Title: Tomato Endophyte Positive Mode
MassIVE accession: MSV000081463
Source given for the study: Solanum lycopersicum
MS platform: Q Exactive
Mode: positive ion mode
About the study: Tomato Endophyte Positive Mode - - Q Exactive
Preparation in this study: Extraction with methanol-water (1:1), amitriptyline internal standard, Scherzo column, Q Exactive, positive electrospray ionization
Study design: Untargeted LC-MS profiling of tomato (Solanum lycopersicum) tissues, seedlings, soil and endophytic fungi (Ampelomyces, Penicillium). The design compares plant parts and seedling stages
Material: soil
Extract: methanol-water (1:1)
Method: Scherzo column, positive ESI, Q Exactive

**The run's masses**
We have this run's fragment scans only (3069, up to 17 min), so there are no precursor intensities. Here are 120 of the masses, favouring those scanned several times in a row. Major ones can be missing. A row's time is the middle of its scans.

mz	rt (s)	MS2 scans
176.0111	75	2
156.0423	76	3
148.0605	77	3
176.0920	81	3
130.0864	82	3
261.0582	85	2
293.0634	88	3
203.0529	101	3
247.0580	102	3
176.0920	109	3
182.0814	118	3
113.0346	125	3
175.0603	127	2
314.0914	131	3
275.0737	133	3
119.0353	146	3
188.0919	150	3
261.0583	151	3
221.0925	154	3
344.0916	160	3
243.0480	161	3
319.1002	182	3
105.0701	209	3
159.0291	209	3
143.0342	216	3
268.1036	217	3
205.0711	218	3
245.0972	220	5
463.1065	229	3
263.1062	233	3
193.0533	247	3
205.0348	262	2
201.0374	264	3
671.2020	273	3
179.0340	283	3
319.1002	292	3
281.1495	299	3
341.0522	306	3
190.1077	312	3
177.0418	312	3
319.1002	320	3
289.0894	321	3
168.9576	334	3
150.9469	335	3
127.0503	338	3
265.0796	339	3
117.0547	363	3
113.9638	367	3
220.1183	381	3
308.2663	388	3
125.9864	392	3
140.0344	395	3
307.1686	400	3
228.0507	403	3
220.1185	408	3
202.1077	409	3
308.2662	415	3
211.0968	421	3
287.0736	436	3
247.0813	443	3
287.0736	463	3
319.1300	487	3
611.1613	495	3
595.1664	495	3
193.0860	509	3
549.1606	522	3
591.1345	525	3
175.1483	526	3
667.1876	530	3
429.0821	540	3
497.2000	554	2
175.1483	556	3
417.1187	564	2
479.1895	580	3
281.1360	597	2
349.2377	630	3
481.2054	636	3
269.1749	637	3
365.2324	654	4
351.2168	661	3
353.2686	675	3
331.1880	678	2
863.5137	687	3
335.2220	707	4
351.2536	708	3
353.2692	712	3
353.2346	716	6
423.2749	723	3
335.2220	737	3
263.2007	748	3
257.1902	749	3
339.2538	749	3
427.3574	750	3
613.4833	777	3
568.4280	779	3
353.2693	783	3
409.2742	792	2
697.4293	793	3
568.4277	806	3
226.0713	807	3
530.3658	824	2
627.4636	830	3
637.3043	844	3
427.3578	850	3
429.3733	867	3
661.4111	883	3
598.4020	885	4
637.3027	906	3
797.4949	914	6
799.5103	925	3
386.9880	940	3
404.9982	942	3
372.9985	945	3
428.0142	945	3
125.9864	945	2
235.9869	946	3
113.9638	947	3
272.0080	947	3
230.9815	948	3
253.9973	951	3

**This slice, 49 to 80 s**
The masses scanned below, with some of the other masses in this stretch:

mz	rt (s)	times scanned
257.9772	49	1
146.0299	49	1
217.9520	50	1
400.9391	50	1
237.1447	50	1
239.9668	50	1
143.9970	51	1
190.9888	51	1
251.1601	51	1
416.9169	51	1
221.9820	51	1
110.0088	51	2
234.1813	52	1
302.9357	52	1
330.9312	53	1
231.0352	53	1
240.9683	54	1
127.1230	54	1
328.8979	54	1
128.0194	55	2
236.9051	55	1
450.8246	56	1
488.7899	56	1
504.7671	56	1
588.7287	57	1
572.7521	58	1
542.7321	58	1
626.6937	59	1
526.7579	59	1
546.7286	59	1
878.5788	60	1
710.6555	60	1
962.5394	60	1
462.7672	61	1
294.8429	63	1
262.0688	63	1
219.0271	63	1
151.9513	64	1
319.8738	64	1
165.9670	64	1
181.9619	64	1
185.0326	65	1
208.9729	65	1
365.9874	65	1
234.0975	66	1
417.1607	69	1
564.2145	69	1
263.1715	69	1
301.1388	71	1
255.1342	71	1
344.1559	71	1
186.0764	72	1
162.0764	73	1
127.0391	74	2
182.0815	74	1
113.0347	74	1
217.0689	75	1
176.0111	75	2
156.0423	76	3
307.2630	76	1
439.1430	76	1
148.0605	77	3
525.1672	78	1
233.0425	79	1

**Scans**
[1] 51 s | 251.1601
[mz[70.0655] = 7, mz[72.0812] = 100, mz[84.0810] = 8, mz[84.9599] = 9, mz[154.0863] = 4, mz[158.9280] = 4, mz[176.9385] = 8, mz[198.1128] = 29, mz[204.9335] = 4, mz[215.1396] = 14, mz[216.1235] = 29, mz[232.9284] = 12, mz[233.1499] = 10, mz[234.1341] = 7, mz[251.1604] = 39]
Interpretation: Likely formula C10H22N2O5 ([M+H]+, ion C10H23N2O5+). Estimated probability 0.98. Class: Organooxygen compounds.
Structure candidates for C10H22N2O5 [M+H]+, most likely first:
- NCCCCNCC(=O)C(O)C(O)C(O)CO (in silico) (0.05)
- NCCCCNC1C(O)OC(CO)C(O)C1O (in silico) (0.04)
- NCCCCNCC1(O)OC(CO)C(O)C1O (in silico) (0.04)
- NCCCCNC(C=O)C(O)C(O)C(O)CO (in silico) (0.03)
- not listed (0.84)
Peaks:
- 70.0655 C4H8N+
- 72.0812 C4H10N+
- 84.0810 C5H10N+
- 154.0863 C8H12NO2+
- 198.1128 C10H16NO3+
- 215.1396 C10H19N2O3+
- 216.1235 C10H18NO4+
- 233.1499 C10H21N2O4+
- 234.1341 C10H20NO5+
- 251.1604 C10H23N2O5+ (precursor)

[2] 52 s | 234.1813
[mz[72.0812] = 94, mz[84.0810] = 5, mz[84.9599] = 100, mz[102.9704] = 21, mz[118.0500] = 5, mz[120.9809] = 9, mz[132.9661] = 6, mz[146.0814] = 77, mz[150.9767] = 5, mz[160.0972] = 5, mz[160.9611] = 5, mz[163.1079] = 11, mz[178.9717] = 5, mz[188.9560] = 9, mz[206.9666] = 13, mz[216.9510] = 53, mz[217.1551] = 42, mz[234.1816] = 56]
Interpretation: Likely formula C10H23N3O3 ([M+H]+, ion C10H24N3O3+). Estimated probability 0.98. Class: Carboximidic acids and derivatives.
Structure candidates for C10H23N3O3 [M+H]+, most likely first:
- NCCCCNCCCNC(=O)C(O)CO (in silico) (0.10)
- NCCCNCCCCNC(=O)C(O)CO (in silico) (0.07)
- not listed (0.83)
Peaks:
- 72.0812 C4H10N+
- 84.0810 C5H10N+
- 118.0500 C4H8NO3+
- 146.0814 C6H12NO3+
- 160.0972 C7H14NO3+
- 163.1079 C6H15N2O3+
- 217.1551 C10H21N2O3+
- 234.1816 C10H24N3O3+ (precursor)

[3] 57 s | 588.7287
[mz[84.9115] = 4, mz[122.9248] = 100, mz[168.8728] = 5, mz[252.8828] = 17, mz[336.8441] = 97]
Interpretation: Reads as inorganic or metal-containing ion. Estimated probability 0.80.

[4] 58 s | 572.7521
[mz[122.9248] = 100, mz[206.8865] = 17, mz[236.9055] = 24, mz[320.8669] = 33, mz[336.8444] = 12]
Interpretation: Reads as inorganic or metal-containing ion. Estimated probability 0.80.

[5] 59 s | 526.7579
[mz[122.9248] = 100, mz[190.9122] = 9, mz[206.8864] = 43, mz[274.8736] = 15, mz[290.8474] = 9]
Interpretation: Reads as inorganic or metal-containing ion. Estimated probability 0.80.

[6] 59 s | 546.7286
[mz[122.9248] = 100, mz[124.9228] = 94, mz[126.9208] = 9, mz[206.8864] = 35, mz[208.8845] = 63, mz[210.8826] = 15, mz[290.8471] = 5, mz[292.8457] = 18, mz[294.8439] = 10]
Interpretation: Reads as inorganic or metal-containing ion. Estimated probability 0.80.

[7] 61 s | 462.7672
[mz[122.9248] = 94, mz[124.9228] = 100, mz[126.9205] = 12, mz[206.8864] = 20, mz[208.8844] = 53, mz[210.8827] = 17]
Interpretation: Reads as inorganic or metal-containing ion. Estimated probability 0.80.

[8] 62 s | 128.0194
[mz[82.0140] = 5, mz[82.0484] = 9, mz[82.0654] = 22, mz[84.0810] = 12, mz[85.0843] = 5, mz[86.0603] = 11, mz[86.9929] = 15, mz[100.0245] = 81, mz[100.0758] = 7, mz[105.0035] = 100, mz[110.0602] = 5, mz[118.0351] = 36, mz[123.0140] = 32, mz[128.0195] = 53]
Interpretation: Likely magnesium adduct ion: MgC3H6NO3+. Estimated probability 0.67.

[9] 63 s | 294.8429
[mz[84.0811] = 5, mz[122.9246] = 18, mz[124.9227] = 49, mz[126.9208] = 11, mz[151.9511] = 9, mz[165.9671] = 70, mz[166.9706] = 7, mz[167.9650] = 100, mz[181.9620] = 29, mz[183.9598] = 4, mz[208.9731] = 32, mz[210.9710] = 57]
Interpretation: Reads as inorganic or metal-containing ion. Estimated probability 0.80.

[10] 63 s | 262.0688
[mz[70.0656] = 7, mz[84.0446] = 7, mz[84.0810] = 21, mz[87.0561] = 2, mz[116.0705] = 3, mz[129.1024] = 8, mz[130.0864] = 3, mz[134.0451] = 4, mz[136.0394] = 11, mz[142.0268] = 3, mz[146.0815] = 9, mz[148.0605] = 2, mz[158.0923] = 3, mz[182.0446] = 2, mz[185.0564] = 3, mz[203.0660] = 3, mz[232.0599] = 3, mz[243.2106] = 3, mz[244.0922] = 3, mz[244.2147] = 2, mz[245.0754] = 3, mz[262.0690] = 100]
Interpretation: Low-mass fragments fit 158.0923 C6H12N3O2+, 129.1024 C6H13N2O+, 116.0705 C5H10NO2+, 87.0561 C3H7N2O+, 84.0810 C5H10N+, 84.0446 C4H6NO+, 70.0656 C4H8N+. Possible markers: 84.0810 (lysine or pipecolate immonium), 84.0446 (glutamate or glutamine fragment), 70.0656 (proline immonium).

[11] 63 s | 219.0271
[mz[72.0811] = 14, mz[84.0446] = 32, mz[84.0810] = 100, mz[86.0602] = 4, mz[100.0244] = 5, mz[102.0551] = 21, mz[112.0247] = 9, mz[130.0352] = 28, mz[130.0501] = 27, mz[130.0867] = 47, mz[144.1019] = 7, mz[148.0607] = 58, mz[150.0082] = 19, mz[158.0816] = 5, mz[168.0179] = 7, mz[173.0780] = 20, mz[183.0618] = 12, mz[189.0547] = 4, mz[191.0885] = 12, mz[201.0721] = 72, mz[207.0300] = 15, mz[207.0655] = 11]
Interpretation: Low-mass fragments fit 130.0501 C5H8NO3+, 102.0551 C4H8NO2+, 84.0446 C4H6NO+. Possible markers: 84.0446 (glutamate or glutamine fragment).

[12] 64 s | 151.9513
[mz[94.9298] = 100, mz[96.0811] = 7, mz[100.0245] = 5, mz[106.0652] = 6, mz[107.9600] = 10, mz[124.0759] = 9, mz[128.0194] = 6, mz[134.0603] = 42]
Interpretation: Unassigned.

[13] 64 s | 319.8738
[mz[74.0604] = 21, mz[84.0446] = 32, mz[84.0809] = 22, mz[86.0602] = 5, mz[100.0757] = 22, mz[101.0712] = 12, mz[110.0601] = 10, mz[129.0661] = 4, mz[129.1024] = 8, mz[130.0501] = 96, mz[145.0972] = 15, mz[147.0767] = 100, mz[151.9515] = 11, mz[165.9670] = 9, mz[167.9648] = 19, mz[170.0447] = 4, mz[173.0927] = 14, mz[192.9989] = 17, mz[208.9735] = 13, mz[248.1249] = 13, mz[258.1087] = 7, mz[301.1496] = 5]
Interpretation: Low-mass fragments fit 110.0601 C6H8NO+, 101.0712 C4H9N2O+, 100.0757 C5H10NO+, 84.0809 C5H10N+, 84.0446 C4H6NO+, 74.0604 C3H8NO+. Possible markers: 84.0809 (lysine or pipecolate immonium), 84.0446 (glutamate or glutamine fragment).

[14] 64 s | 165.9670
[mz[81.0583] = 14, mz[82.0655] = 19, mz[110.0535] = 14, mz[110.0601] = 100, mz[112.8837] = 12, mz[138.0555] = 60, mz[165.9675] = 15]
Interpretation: Unknown.

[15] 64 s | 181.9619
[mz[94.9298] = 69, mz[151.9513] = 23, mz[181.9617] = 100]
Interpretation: Reads as inorganic or metal-containing ion. This scan alone may not settle the call. Estimated probability 0.78.

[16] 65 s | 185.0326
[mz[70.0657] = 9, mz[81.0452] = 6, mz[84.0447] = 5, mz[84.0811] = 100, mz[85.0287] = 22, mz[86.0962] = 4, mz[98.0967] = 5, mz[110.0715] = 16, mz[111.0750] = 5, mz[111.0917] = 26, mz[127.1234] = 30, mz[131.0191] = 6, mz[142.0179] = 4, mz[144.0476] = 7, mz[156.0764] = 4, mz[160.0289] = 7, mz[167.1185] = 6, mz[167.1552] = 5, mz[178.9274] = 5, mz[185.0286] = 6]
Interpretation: [M+K]+ of C5H10N2O3, probably Glutamine, NC(=O)CCC(N)C(=O)O. Estimated probability 0.84. Class: Carboxylic acids and derivatives. This ion alone may not settle the call.
Peaks:
- 70.0657 C4H8N+
- 81.0452 C4H5N2+
- 84.0447 C4H6NO+
- 85.0287 C4H5O2+

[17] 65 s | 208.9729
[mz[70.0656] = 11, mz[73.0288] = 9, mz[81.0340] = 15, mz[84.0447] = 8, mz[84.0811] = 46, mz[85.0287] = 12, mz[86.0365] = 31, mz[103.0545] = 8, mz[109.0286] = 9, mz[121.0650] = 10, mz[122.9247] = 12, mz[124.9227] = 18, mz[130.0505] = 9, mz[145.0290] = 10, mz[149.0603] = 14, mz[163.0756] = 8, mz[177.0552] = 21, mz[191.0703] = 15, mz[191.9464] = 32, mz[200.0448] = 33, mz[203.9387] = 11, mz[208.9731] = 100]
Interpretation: Reads as inorganic or metal-containing ion. This scan alone may not settle the call. Estimated probability 0.78.

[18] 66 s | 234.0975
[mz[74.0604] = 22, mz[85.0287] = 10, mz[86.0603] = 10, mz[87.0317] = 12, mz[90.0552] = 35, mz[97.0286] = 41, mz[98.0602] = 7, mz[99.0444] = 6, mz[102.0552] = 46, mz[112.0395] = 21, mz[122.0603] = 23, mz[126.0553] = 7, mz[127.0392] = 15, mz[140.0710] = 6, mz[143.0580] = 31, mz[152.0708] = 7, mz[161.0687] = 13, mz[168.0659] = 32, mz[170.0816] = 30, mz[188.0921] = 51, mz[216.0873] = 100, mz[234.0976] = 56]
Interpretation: The ion is C9H16NO6+. Estimated probability 1.00. Class: Carboxylic acids and derivatives.
Peaks:
- 74.0604 C3H8NO+
- 85.0287 C4H5O2+
- 86.0603 C4H8NO+
- 90.0552 C3H8NO2+
- 97.0286 C5H5O2+
- 98.0602 C5H8NO+
- 99.0444 C5H7O2+
- 102.0552 C4H8NO2+
- 112.0395 C5H6NO2+
- 122.0603 C7H8NO+
- 126.0553 C6H8NO2+
- 127.0392 C6H7O3+
- 140.0710 C7H10NO2+
- 152.0708 C8H10NO2+
- 168.0659 C8H10NO3+
- 170.0816 C8H12NO3+
- 188.0921 C8H14NO4+
- 216.0873 C9H14NO5+
- 234.0976 C9H16NO6+ (precursor)

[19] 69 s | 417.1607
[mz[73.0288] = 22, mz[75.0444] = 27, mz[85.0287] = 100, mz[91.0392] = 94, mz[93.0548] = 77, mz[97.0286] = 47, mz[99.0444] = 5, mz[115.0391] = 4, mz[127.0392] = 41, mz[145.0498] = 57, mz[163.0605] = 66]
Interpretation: Likely formula C15H28O13 ([M+H]+, ion C15H29O13+). Estimated probability 0.98. Class: Glycerolipids.
Peaks:
- 73.0288 C3H5O2+
- 75.0444 C3H7O2+
- 85.0287 C4H5O2+
- 91.0392 C3H7O3+
- 93.0548 C3H9O3+
- 97.0286 C5H5O2+
- 99.0444 C5H7O2+
- 115.0391 C5H7O3+
- 127.0392 C6H7O3+
- 145.0498 C6H9O4+
- 163.0605 C6H11O5+

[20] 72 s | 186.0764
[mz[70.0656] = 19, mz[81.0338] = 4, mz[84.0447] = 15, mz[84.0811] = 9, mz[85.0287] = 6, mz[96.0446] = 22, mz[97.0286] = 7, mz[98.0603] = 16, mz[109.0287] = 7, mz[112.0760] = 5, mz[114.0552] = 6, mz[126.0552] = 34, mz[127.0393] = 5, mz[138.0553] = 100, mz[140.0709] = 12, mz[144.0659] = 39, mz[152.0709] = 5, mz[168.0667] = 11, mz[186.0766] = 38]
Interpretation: The ion is C8H12NO4+. Estimated probability 1.00.
Peaks:
- 70.0656 C4H8N+
- 81.0338 C5H5O+
- 84.0447 C4H6NO+
- 84.0811 C5H10N+
- 85.0287 C4H5O2+
- 96.0446 C5H6NO+
- 97.0286 C5H5O2+
- 98.0603 C5H8NO+
- 109.0287 C6H5O2+
- 112.0760 C6H10NO+
- 114.0552 C5H8NO2+
- 126.0552 C6H8NO2+
- 127.0393 C6H7O3+
- 138.0553 C7H8NO2+
- 140.0709 C7H10NO2+
- 144.0659 C6H10NO3+
- 168.0667 C8H10NO3+
- 186.0766 C8H12NO4+ (precursor)

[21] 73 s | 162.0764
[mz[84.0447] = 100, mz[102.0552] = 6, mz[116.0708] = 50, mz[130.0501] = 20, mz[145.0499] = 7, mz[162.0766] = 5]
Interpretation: Level 2: Glutamic acid gamma methyl ester | C6H11NO4 | [M+H]+ | COC(=O)CCC(N)C(=O)O.
Peaks:
- 84.0447 C4H6NO+
- 102.0552 C4H8NO2+ (*CCC(N)C(=O)O)
- 116.0708 C5H10NO2+
- 130.0501 C5H8NO3+
- 145.0499 C6H9O4+
- 162.0766 C6H12NO4+ (precursor)

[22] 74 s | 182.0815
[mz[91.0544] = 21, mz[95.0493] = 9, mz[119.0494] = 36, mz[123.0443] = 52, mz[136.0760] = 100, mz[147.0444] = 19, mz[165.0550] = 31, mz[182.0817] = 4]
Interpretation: Putatively Tyrosine (C9H11NO3, [M+H]+): NC(Cc1ccc(O)cc1)C(=O)O. Class: Carboxylic acids and derivatives.
Peaks:
- 91.0544 C7H7+
- 95.0493 C6H7O+
- 119.0494 C8H7O+
- 123.0443 C7H7O2+
- 136.0760 C8H10NO+
- 147.0444 C9H7O2+
- 165.0550 C9H9O3+
- 182.0817 C9H12NO3+ (precursor)

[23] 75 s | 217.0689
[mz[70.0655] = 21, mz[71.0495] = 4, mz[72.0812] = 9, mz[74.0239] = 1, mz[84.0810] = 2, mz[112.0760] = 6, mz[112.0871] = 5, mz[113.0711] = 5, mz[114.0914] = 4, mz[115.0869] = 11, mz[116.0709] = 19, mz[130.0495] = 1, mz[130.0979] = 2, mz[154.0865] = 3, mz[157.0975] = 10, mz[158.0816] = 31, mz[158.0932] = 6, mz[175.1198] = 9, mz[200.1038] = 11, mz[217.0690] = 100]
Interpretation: Low-mass fragments fit 113.0711 C5H9N2O+, 112.0760 C6H10NO+, 71.0495 C4H7O+, 70.0655 C4H8N+. Possible markers: 70.0655 (proline immonium).

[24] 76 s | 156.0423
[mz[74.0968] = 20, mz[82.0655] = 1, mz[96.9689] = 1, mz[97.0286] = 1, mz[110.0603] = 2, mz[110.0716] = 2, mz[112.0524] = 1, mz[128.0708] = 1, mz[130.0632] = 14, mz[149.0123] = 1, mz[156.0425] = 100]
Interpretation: Low-mass fragments fit 97.0286 C5H5O2+.

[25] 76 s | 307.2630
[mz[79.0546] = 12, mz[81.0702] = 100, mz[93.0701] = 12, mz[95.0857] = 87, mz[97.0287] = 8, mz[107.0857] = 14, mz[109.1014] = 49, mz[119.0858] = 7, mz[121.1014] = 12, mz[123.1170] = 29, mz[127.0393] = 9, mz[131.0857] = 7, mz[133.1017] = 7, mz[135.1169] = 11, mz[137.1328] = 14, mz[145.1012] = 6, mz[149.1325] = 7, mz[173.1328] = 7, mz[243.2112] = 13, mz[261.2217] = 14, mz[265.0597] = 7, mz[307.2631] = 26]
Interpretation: Likely formula C20H34O2 ([M+H]+, ion C20H35O2+). Estimated probability 0.97. Class: Fatty Acyls.
Peaks:
- 79.0546 C6H7+
- 81.0702 C6H9+
- 93.0701 C7H9+
- 95.0857 C7H11+
- 97.0287 C5H5O2+
- 107.0857 C8H11+
- 109.1014 C8H13+
- 119.0858 C9H11+
- 121.1014 C9H13+
- 123.1170 C9H15+
- 131.0857 C10H11+
- 133.1017 C10H13+
- 135.1169 C10H15+
- 137.1328 C10H17+
- 145.1012 C11H13+
- 149.1325 C11H17+
- 243.2112 C18H27+
- 261.2217 C18H29O+
- 307.2631 C20H35O2+ (precursor)

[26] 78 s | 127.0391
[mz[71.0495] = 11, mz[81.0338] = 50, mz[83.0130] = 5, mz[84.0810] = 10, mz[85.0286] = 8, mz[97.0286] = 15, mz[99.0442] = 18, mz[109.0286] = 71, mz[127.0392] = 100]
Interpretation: Neutral losses: H2O to 109.0286, CO to 99.0442, CH2O to 97.0286, CH2O2 to 81.0338. Low-mass fragments fit 109.0286 C6H5O2+, 99.0442 C5H7O2+, 97.0286 C5H5O2+, 85.0286 C4H5O2+, 83.0130 C4H3O2+, 81.0338 C5H5O+, 71.0495 C4H7O+.

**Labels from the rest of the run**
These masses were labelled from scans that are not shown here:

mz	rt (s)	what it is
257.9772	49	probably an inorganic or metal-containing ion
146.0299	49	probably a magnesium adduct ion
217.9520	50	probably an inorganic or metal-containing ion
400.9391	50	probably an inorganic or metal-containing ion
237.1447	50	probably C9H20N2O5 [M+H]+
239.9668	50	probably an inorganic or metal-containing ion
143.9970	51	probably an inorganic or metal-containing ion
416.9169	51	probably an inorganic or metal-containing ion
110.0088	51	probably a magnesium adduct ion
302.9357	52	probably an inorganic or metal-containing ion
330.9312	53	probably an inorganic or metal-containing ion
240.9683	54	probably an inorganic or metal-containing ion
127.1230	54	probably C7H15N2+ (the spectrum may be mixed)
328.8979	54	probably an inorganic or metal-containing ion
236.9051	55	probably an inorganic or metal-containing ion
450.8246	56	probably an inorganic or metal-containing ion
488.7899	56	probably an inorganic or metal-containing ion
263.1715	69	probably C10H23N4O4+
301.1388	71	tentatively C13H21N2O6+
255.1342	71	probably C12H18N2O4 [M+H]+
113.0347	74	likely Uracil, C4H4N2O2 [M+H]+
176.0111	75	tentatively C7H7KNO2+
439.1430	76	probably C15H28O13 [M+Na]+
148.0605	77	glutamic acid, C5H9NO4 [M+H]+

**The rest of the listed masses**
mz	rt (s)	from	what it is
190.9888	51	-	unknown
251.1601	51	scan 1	probably C10H22N2O5 [M+H]+
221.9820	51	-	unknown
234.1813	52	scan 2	probably C10H23N3O3 [M+H]+
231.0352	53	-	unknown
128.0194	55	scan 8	probably a magnesium adduct ion
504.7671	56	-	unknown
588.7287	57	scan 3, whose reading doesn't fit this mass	unknown
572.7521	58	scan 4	probably an inorganic or metal-containing ion
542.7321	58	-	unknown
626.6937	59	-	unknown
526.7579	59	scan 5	probably an inorganic or metal-containing ion
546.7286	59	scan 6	probably an inorganic or metal-containing ion
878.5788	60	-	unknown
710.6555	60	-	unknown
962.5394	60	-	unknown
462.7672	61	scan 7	probably an inorganic or metal-containing ion
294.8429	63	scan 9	probably an inorganic or metal-containing ion
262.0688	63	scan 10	unknown
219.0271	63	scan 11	unknown
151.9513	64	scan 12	unknown
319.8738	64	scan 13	unknown
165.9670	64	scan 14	unknown
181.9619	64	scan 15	probably an inorganic or metal-containing ion
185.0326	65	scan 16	likely Glutamine, C5H10N2O3 [M+K]+
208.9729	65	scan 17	probably an inorganic or metal-containing ion
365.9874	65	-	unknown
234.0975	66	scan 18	C9H16NO6+
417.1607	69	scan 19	probably C15H28O13 [M+H]+
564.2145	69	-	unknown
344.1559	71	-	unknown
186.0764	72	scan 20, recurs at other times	C8H12NO4+ (perhaps background, or a peak's tail)
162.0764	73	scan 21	putatively Glutamic acid gamma methyl ester, C6H11NO4 [M+H]+
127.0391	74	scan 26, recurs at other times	unknown (perhaps background, or a peak's tail)
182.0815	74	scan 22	putatively Tyrosine, C9H11NO3 [M+H]+
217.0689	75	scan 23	unknown
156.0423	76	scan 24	unknown
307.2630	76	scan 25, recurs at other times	probably C20H34O2 [M+H]+ (perhaps background, or a peak's tail)
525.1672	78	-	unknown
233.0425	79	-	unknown